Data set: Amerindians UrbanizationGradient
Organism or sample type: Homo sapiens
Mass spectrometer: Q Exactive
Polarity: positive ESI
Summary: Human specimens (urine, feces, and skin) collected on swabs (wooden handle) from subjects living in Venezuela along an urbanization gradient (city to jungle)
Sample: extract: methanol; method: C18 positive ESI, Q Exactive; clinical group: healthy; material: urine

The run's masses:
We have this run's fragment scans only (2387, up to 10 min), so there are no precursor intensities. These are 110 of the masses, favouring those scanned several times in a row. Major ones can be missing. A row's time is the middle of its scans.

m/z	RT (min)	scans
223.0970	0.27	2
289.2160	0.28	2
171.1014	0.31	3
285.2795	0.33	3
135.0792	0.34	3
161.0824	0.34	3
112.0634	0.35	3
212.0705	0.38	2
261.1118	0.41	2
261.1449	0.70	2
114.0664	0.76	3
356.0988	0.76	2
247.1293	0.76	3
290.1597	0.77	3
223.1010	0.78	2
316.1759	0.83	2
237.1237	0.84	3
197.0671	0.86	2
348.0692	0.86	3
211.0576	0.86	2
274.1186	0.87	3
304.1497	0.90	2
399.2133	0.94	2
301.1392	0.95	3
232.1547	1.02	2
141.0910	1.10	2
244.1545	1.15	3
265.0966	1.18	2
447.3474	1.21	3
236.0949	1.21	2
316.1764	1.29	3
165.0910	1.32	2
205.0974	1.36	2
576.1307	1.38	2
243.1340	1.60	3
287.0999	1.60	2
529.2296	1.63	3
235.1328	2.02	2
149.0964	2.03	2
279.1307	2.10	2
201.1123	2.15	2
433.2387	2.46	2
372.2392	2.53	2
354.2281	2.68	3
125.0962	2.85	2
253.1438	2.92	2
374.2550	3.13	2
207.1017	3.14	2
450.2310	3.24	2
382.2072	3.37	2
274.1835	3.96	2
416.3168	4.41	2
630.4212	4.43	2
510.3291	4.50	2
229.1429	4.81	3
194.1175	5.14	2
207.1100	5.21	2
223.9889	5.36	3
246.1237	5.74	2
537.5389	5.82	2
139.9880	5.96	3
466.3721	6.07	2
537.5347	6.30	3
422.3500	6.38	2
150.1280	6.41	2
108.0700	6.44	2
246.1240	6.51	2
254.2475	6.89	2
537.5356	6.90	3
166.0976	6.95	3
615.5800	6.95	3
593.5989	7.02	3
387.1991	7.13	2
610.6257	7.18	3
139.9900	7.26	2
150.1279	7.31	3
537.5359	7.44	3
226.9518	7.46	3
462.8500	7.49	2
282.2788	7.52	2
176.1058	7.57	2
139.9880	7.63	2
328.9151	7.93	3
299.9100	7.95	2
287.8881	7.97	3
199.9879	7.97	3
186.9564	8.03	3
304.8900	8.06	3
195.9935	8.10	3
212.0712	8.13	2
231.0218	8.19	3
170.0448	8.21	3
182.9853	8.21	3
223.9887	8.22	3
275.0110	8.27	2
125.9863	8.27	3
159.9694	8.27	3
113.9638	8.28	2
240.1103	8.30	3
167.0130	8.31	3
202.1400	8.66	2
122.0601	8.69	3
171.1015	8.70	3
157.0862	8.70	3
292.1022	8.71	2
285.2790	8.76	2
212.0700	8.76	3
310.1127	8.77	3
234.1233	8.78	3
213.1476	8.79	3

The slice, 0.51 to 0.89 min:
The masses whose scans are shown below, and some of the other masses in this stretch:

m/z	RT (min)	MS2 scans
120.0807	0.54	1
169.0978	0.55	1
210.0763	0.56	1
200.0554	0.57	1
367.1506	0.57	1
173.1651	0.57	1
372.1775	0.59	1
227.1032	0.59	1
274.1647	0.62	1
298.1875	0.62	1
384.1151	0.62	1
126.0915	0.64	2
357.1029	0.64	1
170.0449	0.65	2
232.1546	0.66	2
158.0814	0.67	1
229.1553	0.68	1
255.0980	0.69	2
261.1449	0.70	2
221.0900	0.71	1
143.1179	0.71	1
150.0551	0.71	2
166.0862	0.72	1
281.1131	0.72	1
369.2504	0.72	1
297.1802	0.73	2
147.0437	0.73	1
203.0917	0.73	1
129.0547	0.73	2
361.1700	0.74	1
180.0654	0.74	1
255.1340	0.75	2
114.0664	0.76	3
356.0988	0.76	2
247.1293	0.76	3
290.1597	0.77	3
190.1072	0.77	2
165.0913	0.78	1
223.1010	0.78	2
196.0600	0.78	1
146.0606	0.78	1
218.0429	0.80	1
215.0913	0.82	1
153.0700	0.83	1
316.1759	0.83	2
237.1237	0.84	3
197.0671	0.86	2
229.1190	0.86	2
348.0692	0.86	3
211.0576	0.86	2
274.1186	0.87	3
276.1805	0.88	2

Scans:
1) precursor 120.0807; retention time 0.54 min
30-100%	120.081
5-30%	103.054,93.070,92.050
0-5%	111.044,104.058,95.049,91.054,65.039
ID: The ion is C8H10N+. Confidence 1.00. Likely class: Organonitrogen compounds. May be an in-source fragment.
Fragment ions:
- m/z 120.081 C8H10N+ precursor
- m/z 103.054 C8H7+ (loss of NH3)
- m/z 93.070 C7H9+ (loss of HCN)
- m/z 92.050 C6H6N+ (loss of C2H4)
- m/z 91.054 C7H7+ (loss of CH3N)
- m/z 65.039 C5H5+ (loss of C3H5N)

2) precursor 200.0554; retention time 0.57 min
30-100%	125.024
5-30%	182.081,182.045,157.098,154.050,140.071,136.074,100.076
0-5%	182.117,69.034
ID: C8H10NO5+; most likely C8H9NO5 as [M+H]+. No structure assigned. Confidence 0.95. Likely class: Carboxylic acids and derivatives.
Chance of each structure for C8H9NO5 [M+H]+:
- 0.28 5-(Hydroxymethyl-2-furoyl)glycine, O=C(O)CNC(=O)c1ccc(CO)o1
- 0.72 not listed
Fragment ions:
- m/z 182.045 C8H8NO4+ (loss of H2O)
- m/z 154.050 C7H8NO3+ (loss of CH2O2)
- m/z 125.024 C6H5O3+ (loss of C2H5NO2)
- m/z 100.076 C5H10NO+ (loss of C3O4)
- m/z 69.034 C4H5O+

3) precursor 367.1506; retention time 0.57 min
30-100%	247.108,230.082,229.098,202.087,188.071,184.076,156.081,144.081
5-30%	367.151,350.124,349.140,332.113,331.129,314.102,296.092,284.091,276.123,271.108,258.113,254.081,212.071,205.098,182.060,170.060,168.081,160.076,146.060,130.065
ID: Best formula C17H22N2O7 as [M+H]+; not identified further.
Fragment ions:
- m/z 367.151 C17H23N2O7+ precursor
- m/z 350.124 C17H20NO7+ (loss of NH3)
- m/z 349.140 C17H21N2O6+ (loss of H2O)
- m/z 332.113 C17H18NO6+ (loss of H2O + NH3)
- m/z 331.129 C17H19N2O5+ (loss of 2 H2O)
- m/z 314.102 C17H16NO5+ (loss of 2 H2O + NH3)
- m/z 296.092 C17H14NO4+
- m/z 284.091 C16H14NO4+
- m/z 276.123 C15H18NO4+ (loss of C2H5NO3)
- m/z 271.108 C15H15N2O3+
- m/z 258.113 C15H16NO3+
- m/z 254.081 C15H12NO3+
- m/z 247.108 C13H15N2O3+
- m/z 230.082 C13H12NO3+
- m/z 229.098 C13H13N2O2+
- m/z 205.098 C11H13N2O2+
- m/z 202.087 C12H12NO2+
- m/z 188.071 C11H10NO2+
- m/z 184.076 C12H10NO+
- m/z 182.060 C12H8NO+
- m/z 170.060 C11H8NO+
- m/z 168.081 C12H10N+
- m/z 160.076 C10H10NO+
- m/z 156.081 C11H10N+
- m/z 146.060 C9H8NO+
- m/z 144.081 C10H10N+
- m/z 130.065 C9H8N+

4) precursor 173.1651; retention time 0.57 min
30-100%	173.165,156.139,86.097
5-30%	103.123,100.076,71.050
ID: C9H21N2O+; most likely C9H20N2O as [M+H]+. No structure assigned. Confidence 0.99. Likely class: Carboximidic acids and derivatives.
Chance of each structure for C9H20N2O [M+H]+:
- 0.11 N-(5-aminopentyl)butanamide, CCCC(=O)NCCCCCN (in silico)
- 0.05 N-(5-aminopentyl)-2-methylpropanamide, CC(C)C(=O)NCCCCCN
- 0.84 not listed
Fragment ions:
- m/z 173.165 C9H21N2O+ precursor
- m/z 156.139 C9H18NO+ (loss of NH3)
- m/z 103.123 C5H15N2+ (loss of C4H6O)
- m/z 100.076 C5H10NO+ (loss of C4H11N)
- m/z 86.097 C5H12N+ (loss of C4H9NO)
- m/z 71.050 C4H7O+

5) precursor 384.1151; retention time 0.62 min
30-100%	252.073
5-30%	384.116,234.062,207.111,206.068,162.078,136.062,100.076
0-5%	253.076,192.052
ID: Putatively S-N6-succinyladenosine (C14H17N5O8, [M+H]+): O=C(O)CC(Nc1ncnc2c1ncn2C1OC(CO)C(O)C1O)C(=O)O.
Fragment ions:
- m/z 384.116 C14H18N5O8+ precursor
- m/z 252.073 C9H10N5O4+ from *n1cnc2c(NC(CC(=O)O)C(=O)O)ncnc21
- m/z 234.062 C9H8N5O3+
- m/z 206.068 C8H8N5O2+
- m/z 192.052 C7H6N5O2+
- m/z 162.078 C7H8N5+
- m/z 136.062 C5H6N5+ protonated adenine

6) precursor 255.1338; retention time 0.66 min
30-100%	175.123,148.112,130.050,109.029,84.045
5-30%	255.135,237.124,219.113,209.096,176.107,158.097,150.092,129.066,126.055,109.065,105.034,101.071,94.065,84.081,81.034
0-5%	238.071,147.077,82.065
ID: C12H19N2O4+; most likely C12H18N2O4 as [M+H]+. No structure assigned. Confidence 0.95.
Chance of each structure for C12H18N2O4 [M+H]+:
- 0.20 pyrraline, NC(CCCCn1c(C=O)ccc1CO)C(=O)O
- 0.03 CCC=CC=CC(=O)NC(CCC(N)=O)C(=O)O (in silico)
- 0.77 not listed
Fragment ions:
- m/z 255.135 C12H19N2O4+ precursor
- m/z 237.124 C12H17N2O3+ (loss of H2O)
- m/z 219.113 C12H15N2O2+ (loss of 2 H2O)
- m/z 176.107 C11H14NO+ (loss of CH5NO3)
- m/z 175.123 C11H15N2+ (loss of CH4O4)
- m/z 158.097 C11H12N+
- m/z 150.092 C9H12NO+
- m/z 148.112 C10H14N+
- m/z 147.077 C5H11N2O3+
- m/z 130.050 C5H8NO3+
- m/z 129.066 C5H9N2O2+
- m/z 126.055 C6H8NO2+
- m/z 109.065 C7H9O+
- m/z 109.029 C6H5O2+
- m/z 105.034 C7H5O+
- m/z 101.071 C4H9N2O+
- m/z 94.065 C6H8N+
- m/z 84.081 C5H10N+
- m/z 84.045 C4H6NO+
- m/z 82.065 C5H8N+
- m/z 81.034 C5H5O+

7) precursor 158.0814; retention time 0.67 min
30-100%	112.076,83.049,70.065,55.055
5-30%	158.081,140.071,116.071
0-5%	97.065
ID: C7H12NO3+; most likely C7H11NO3 as [M+H]+. No structure assigned. Confidence 0.84.
Fragment ions:
- m/z 158.081 C7H12NO3+ precursor
- m/z 140.071 C7H10NO2+ (loss of H2O)
- m/z 116.071 C5H10NO2+ (loss of C2H2O)
- m/z 112.076 C6H10NO+ (loss of CH2O2)
- m/z 97.065 C6H9O+ (loss of CH3NO2)
- m/z 83.049 C5H7O+ (loss of C2H5NO2)
- m/z 70.065 C4H8N+ (loss of C3H4O3)
- m/z 55.055 C4H7+

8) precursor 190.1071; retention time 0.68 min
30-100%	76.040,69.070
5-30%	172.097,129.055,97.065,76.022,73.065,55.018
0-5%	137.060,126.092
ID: Level 3: related to the [M+H]+ ion of 3-hydroxynonanoyl glycine, CCCCCCC(O)CC(=O)NCC(=O)O, with -C3H6 (-42.0470 Da). Formula C8H15NO4, [M+H]+. Treat the relationship as a lead only.
Fragment ions:
- m/z 172.097 C8H14NO3+ (loss of H2O)
- m/z 126.092 C7H12NO+ (loss of CH2O2 + H2O)
- m/z 97.065 C6H9O+ (loss of C2H7NO3)
- m/z 76.040 C2H6NO2+
- m/z 69.070 C5H9+
- m/z 55.018 C3H3O+

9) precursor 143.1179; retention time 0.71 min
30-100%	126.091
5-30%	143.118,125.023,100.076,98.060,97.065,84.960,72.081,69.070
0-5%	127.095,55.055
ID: The ion is C7H15N2O+. Confidence 1.00.
Fragment ions:
- m/z 143.118 C7H15N2O+ precursor
- m/z 126.091 C7H12NO+ (loss of NH3)
- m/z 100.076 C5H10NO+ (loss of C2H5N)
- m/z 98.060 C5H8NO+ (loss of C2H7N)
- m/z 97.065 C6H9O+ (loss of CH6N2)
- m/z 72.081 C4H10N+ (loss of C3H5NO)
- m/z 69.070 C5H9+ (loss of C2H6N2O)
- m/z 55.055 C4H7+ (loss of C3H8N2O)

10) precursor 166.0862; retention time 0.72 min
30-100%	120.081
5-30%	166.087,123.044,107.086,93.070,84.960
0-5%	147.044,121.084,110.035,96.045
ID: C9H11NO2, [M+H]+: Phenylalanine or an isomer (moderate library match). NC(Cc1ccccc1)C(=O)O.
Fragment ions:
- m/z 166.087 C9H12NO2+ precursor
- m/z 120.081 C8H10N+ (loss of CH2O2)
- m/z 93.070 C7H9+ (loss of C2H3NO2)

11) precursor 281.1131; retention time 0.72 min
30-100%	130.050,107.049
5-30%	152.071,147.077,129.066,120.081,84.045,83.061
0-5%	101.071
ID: Level 3: related to the [M+H]+ ion of Phenylacetylglutamine, NC(=O)CCC(NC(=O)Cc1ccccc1)C(=O)O, with +O (+15.9949 Da). So [M+H]+ of C13H16N2O5. Most simply an extra oxygen (hydroxylated or oxidized form), position undetermined.
Fragment ions:
- m/z 152.071 C8H10NO2+
- m/z 147.077 C5H11N2O3+
- m/z 130.050 C5H8NO3+
- m/z 129.066 C5H9N2O2+
- m/z 107.049 C7H7O+
- m/z 101.071 C4H9N2O+
- m/z 84.045 C4H6NO+
- m/z 83.061 C4H7N2+

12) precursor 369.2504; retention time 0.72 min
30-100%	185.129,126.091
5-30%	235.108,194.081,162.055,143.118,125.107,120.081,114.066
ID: The ion is C18H33N4O4+. Confidence 0.95.
Fragment ions:
- m/z 194.081 C10H12NO3+
- m/z 185.129 C9H17N2O2+
- m/z 162.055 C9H8NO2+
- m/z 143.118 C7H15N2O+
- m/z 126.091 C7H12NO+
- m/z 125.107 C7H13N2+
- m/z 120.081 C8H10N+
- m/z 114.066 C4H8N3O+

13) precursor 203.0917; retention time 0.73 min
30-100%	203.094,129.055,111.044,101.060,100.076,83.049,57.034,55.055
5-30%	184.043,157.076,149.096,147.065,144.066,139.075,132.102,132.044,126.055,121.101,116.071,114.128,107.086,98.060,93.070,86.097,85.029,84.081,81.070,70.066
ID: Precursor loses CH2O2 + H2O to 139.075, C6H10O4 to 57.034. By mass alone: 157.076 C10H9N2+, 149.096 C10H13O+, 144.066 C6H10NO3+, 126.055 C6H8NO2+, 111.044 C6H7O2+, 101.060 C5H9O2+, 100.076 C5H10NO+, 98.060 C5H8NO+, 93.070 C7H9+, 85.029 C4H5O2+, 84.081 C5H10N+, 83.049 C5H7O+, 81.070 C6H9+, 70.066 C4H8N+, 57.034 C3H5O+, 55.055 C4H7+.

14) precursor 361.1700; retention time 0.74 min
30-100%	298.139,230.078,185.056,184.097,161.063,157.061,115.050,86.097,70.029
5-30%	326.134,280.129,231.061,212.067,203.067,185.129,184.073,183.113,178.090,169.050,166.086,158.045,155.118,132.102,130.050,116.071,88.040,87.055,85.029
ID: C14H25N4O7+; most likely C14H24N4O7 as [M+H]+. No structure assigned. Confidence 0.99.
Fragment ions:
- m/z 326.134 C14H20N3O6+ (loss of H2O + NH3)
- m/z 298.139 C13H20N3O5+ (loss of CH5NO2)
- m/z 280.129 C13H18N3O4+
- m/z 231.061 C8H11N2O6+
- m/z 230.078 C8H12N3O5+
- m/z 212.067 C8H10N3O4+
- m/z 203.067 C7H11N2O5+
- m/z 185.129 C9H17N2O2+
- m/z 185.056 C7H9N2O4+
- m/z 184.097 C9H14NO3+
- m/z 183.113 C9H15N2O2+
- m/z 169.050 C8H9O4+
- m/z 166.086 C9H12NO2+
- m/z 158.045 C6H8NO4+
- m/z 157.061 C6H9N2O3+
- m/z 155.118 C8H15N2O+
- m/z 132.102 C6H14NO2+
- m/z 130.050 C5H8NO3+
- m/z 116.071 C5H10NO2+
- m/z 115.050 C4H7N2O2+
- m/z 88.040 C3H6NO2+
- m/z 87.055 C3H7N2O+
- m/z 86.097 C5H12N+
- m/z 85.029 C4H5O2+
- m/z 70.029 C3H4NO+

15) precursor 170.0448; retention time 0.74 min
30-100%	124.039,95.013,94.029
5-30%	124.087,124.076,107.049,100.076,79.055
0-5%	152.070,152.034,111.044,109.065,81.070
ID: [M+H]+ of C7H7NO4; best candidate, uncertain: N-(2-furoyl)glycine, O=C(O)CNC(=O)c1ccco1. Confidence 0.58.
Chance of each structure for C7H7NO4 [M+H]+:
- 0.58 N-(2-furoyl)glycine, O=C(O)CNC(=O)c1ccco1
- 0.42 not listed
Fragment ions:
- m/z 152.034 C7H6NO3+ (loss of H2O)
- m/z 124.039 C6H6NO2+ (loss of CH2O2)
- m/z 111.044 C6H7O2+ (loss of CHNO2)
- m/z 95.013 C5H3O2+ (loss of C2H5NO2)
- m/z 94.029 C5H4NO+ (loss of C2H4O3)
- m/z 79.055 C6H7+ (loss of CHNO4)

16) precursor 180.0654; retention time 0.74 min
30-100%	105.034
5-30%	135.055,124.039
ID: The ion is C9H10NO3+. Confidence 1.00.
Fragment ions:
- m/z 124.039 C6H6NO2+ (loss of C3H4O)
- m/z 105.034 C7H5O+ (loss of C2H5NO2)

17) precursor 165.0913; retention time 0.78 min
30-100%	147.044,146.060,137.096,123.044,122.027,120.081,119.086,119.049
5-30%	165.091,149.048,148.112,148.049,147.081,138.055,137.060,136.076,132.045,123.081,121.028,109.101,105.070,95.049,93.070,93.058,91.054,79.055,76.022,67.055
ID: Precursor loses CO to 137.096, C3H6 to 123.044, CH2O2 to 119.086, C2H6O to 119.049. By mass alone: 136.076 C8H10NO+, 123.081 C8H11O+, 120.081 C8H10N+, 119.086 C9H11+, 109.101 C8H13+, 105.070 C8H9+, 95.049 C6H7O+, 93.070 C7H9+, 91.054 C7H7+, 79.055 C6H7+, 67.055 C5H7+.

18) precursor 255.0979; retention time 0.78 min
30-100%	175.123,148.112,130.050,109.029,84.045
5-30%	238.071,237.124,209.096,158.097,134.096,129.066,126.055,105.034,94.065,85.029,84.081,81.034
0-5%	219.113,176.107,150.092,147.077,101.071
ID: The ion is C11H15N2O5+. Confidence 1.00. Likely class: Carboxylic acids and derivatives.
Fragment ions:
- m/z 238.071 C11H12NO5+ (loss of NH3)
- m/z 150.092 C9H12NO+
- m/z 148.112 C10H14N+
- m/z 147.077 C5H11N2O3+
- m/z 134.096 C9H12N+
- m/z 130.050 C5H8NO3+
- m/z 129.066 C5H9N2O2+
- m/z 126.055 C6H8NO2+
- m/z 109.029 C6H5O2+
- m/z 105.034 C7H5O+
- m/z 101.071 C4H9N2O+
- m/z 94.065 C6H8N+
- m/z 85.029 C4H5O2+
- m/z 84.081 C5H10N+
- m/z 84.045 C4H6NO+
- m/z 81.034 C5H5O+

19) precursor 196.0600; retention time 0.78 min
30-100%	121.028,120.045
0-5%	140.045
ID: C9H10NO4+; most likely C9H9NO4 as [M+H]+. No structure assigned. Confidence 0.99. Likely class: Benzene and substituted derivatives.
Chance of each structure for C9H9NO4 [M+H]+:
- 0.09 Salicyluric acid, O=C(O)CNC(=O)c1ccccc1O
- 0.05 4-Hydroxyhippuric acid, O=C(O)CNC(=O)c1ccc(O)cc1
- 0.04 m-Hydroxyhippuric acid, O=C(O)CNC(=O)c1cccc(O)c1
- 0.82 not listed
Fragment ions:
- m/z 121.028 C7H5O2+ (loss of C2H5NO2)
- m/z 120.045 C7H6NO+ (loss of C2H4O3)

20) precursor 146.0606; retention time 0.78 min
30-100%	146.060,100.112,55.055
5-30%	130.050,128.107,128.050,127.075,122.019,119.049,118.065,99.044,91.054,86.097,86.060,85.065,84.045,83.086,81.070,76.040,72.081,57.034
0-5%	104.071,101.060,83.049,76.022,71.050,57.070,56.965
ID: Ion formula probably C9H8NO+.

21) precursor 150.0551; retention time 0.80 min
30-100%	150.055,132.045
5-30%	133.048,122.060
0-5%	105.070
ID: The ion is C8H8NO2+. Confidence 1.00.
Fragment ions:
- m/z 150.055 C8H8NO2+ precursor
- m/z 132.045 C8H6NO+ (loss of H2O)
- m/z 122.060 C7H8NO+ (loss of CO)

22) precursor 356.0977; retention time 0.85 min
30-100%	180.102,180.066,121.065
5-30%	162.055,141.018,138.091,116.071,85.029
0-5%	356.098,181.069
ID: The ion is C15H18NO9+. Confidence 0.97.
Fragment ions:
- m/z 356.098 C15H18NO9+ precursor
- m/z 180.102 C10H14NO2+
- m/z 180.066 C9H10NO3+
- m/z 162.055 C9H8NO2+
- m/z 141.018 C6H5O4+
- m/z 138.091 C8H12NO+
- m/z 121.065 C8H9O+
- m/z 116.071 C5H10NO2+
- m/z 85.029 C4H5O2+

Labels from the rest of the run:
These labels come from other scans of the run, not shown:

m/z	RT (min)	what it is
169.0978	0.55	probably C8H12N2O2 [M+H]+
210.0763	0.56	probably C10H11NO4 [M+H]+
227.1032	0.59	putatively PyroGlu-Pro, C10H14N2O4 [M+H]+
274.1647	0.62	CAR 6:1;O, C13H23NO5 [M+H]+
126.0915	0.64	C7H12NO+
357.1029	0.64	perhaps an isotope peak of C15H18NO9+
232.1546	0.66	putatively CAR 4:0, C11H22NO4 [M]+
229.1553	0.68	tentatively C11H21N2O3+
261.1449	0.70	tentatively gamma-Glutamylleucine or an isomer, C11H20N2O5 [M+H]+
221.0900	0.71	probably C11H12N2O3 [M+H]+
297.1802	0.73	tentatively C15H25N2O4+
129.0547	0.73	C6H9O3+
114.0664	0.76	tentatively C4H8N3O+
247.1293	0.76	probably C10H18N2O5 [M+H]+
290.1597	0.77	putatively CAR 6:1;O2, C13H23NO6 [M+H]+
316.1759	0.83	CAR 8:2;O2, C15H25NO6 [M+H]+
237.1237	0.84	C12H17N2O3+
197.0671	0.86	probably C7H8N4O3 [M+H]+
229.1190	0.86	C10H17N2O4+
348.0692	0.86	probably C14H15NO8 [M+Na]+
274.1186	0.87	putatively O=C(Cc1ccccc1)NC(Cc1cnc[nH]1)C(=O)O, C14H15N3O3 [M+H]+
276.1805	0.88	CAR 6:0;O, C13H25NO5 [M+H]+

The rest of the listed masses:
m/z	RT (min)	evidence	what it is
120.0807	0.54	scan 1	C8H10N+
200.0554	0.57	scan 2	probably C8H9NO5 [M+H]+
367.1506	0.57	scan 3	probably C17H22N2O7 [M+H]+
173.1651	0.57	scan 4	probably C9H20N2O [M+H]+
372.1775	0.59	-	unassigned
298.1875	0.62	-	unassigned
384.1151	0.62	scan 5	putatively S-N6-succinyladenosine, C14H17N5O8 [M+H]+
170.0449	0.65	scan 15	tentatively N-(2-furoyl)glycine, C7H7NO4 [M+H]+
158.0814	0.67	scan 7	probably C7H11NO3 [M+H]+
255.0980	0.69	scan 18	C11H15N2O5+
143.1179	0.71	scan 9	C7H15N2O+
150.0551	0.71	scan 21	C8H8NO2+
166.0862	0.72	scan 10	tentatively Phenylalanine or an isomer, C9H11NO2 [M+H]+
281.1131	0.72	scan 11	probably C13H16N2O5 [M+H]+
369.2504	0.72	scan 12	C18H33N4O4+
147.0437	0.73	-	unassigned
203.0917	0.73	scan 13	unassigned
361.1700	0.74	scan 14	probably C14H24N4O7 [M+H]+
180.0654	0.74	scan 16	C9H10NO3+
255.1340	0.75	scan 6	probably C12H18N2O4 [M+H]+
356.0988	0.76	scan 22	C15H18NO9+
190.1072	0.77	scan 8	probably C8H15NO4 [M+H]+
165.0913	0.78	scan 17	unassigned
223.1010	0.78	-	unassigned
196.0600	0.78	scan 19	probably C9H9NO4 [M+H]+
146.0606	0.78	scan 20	tentatively C9H8NO+
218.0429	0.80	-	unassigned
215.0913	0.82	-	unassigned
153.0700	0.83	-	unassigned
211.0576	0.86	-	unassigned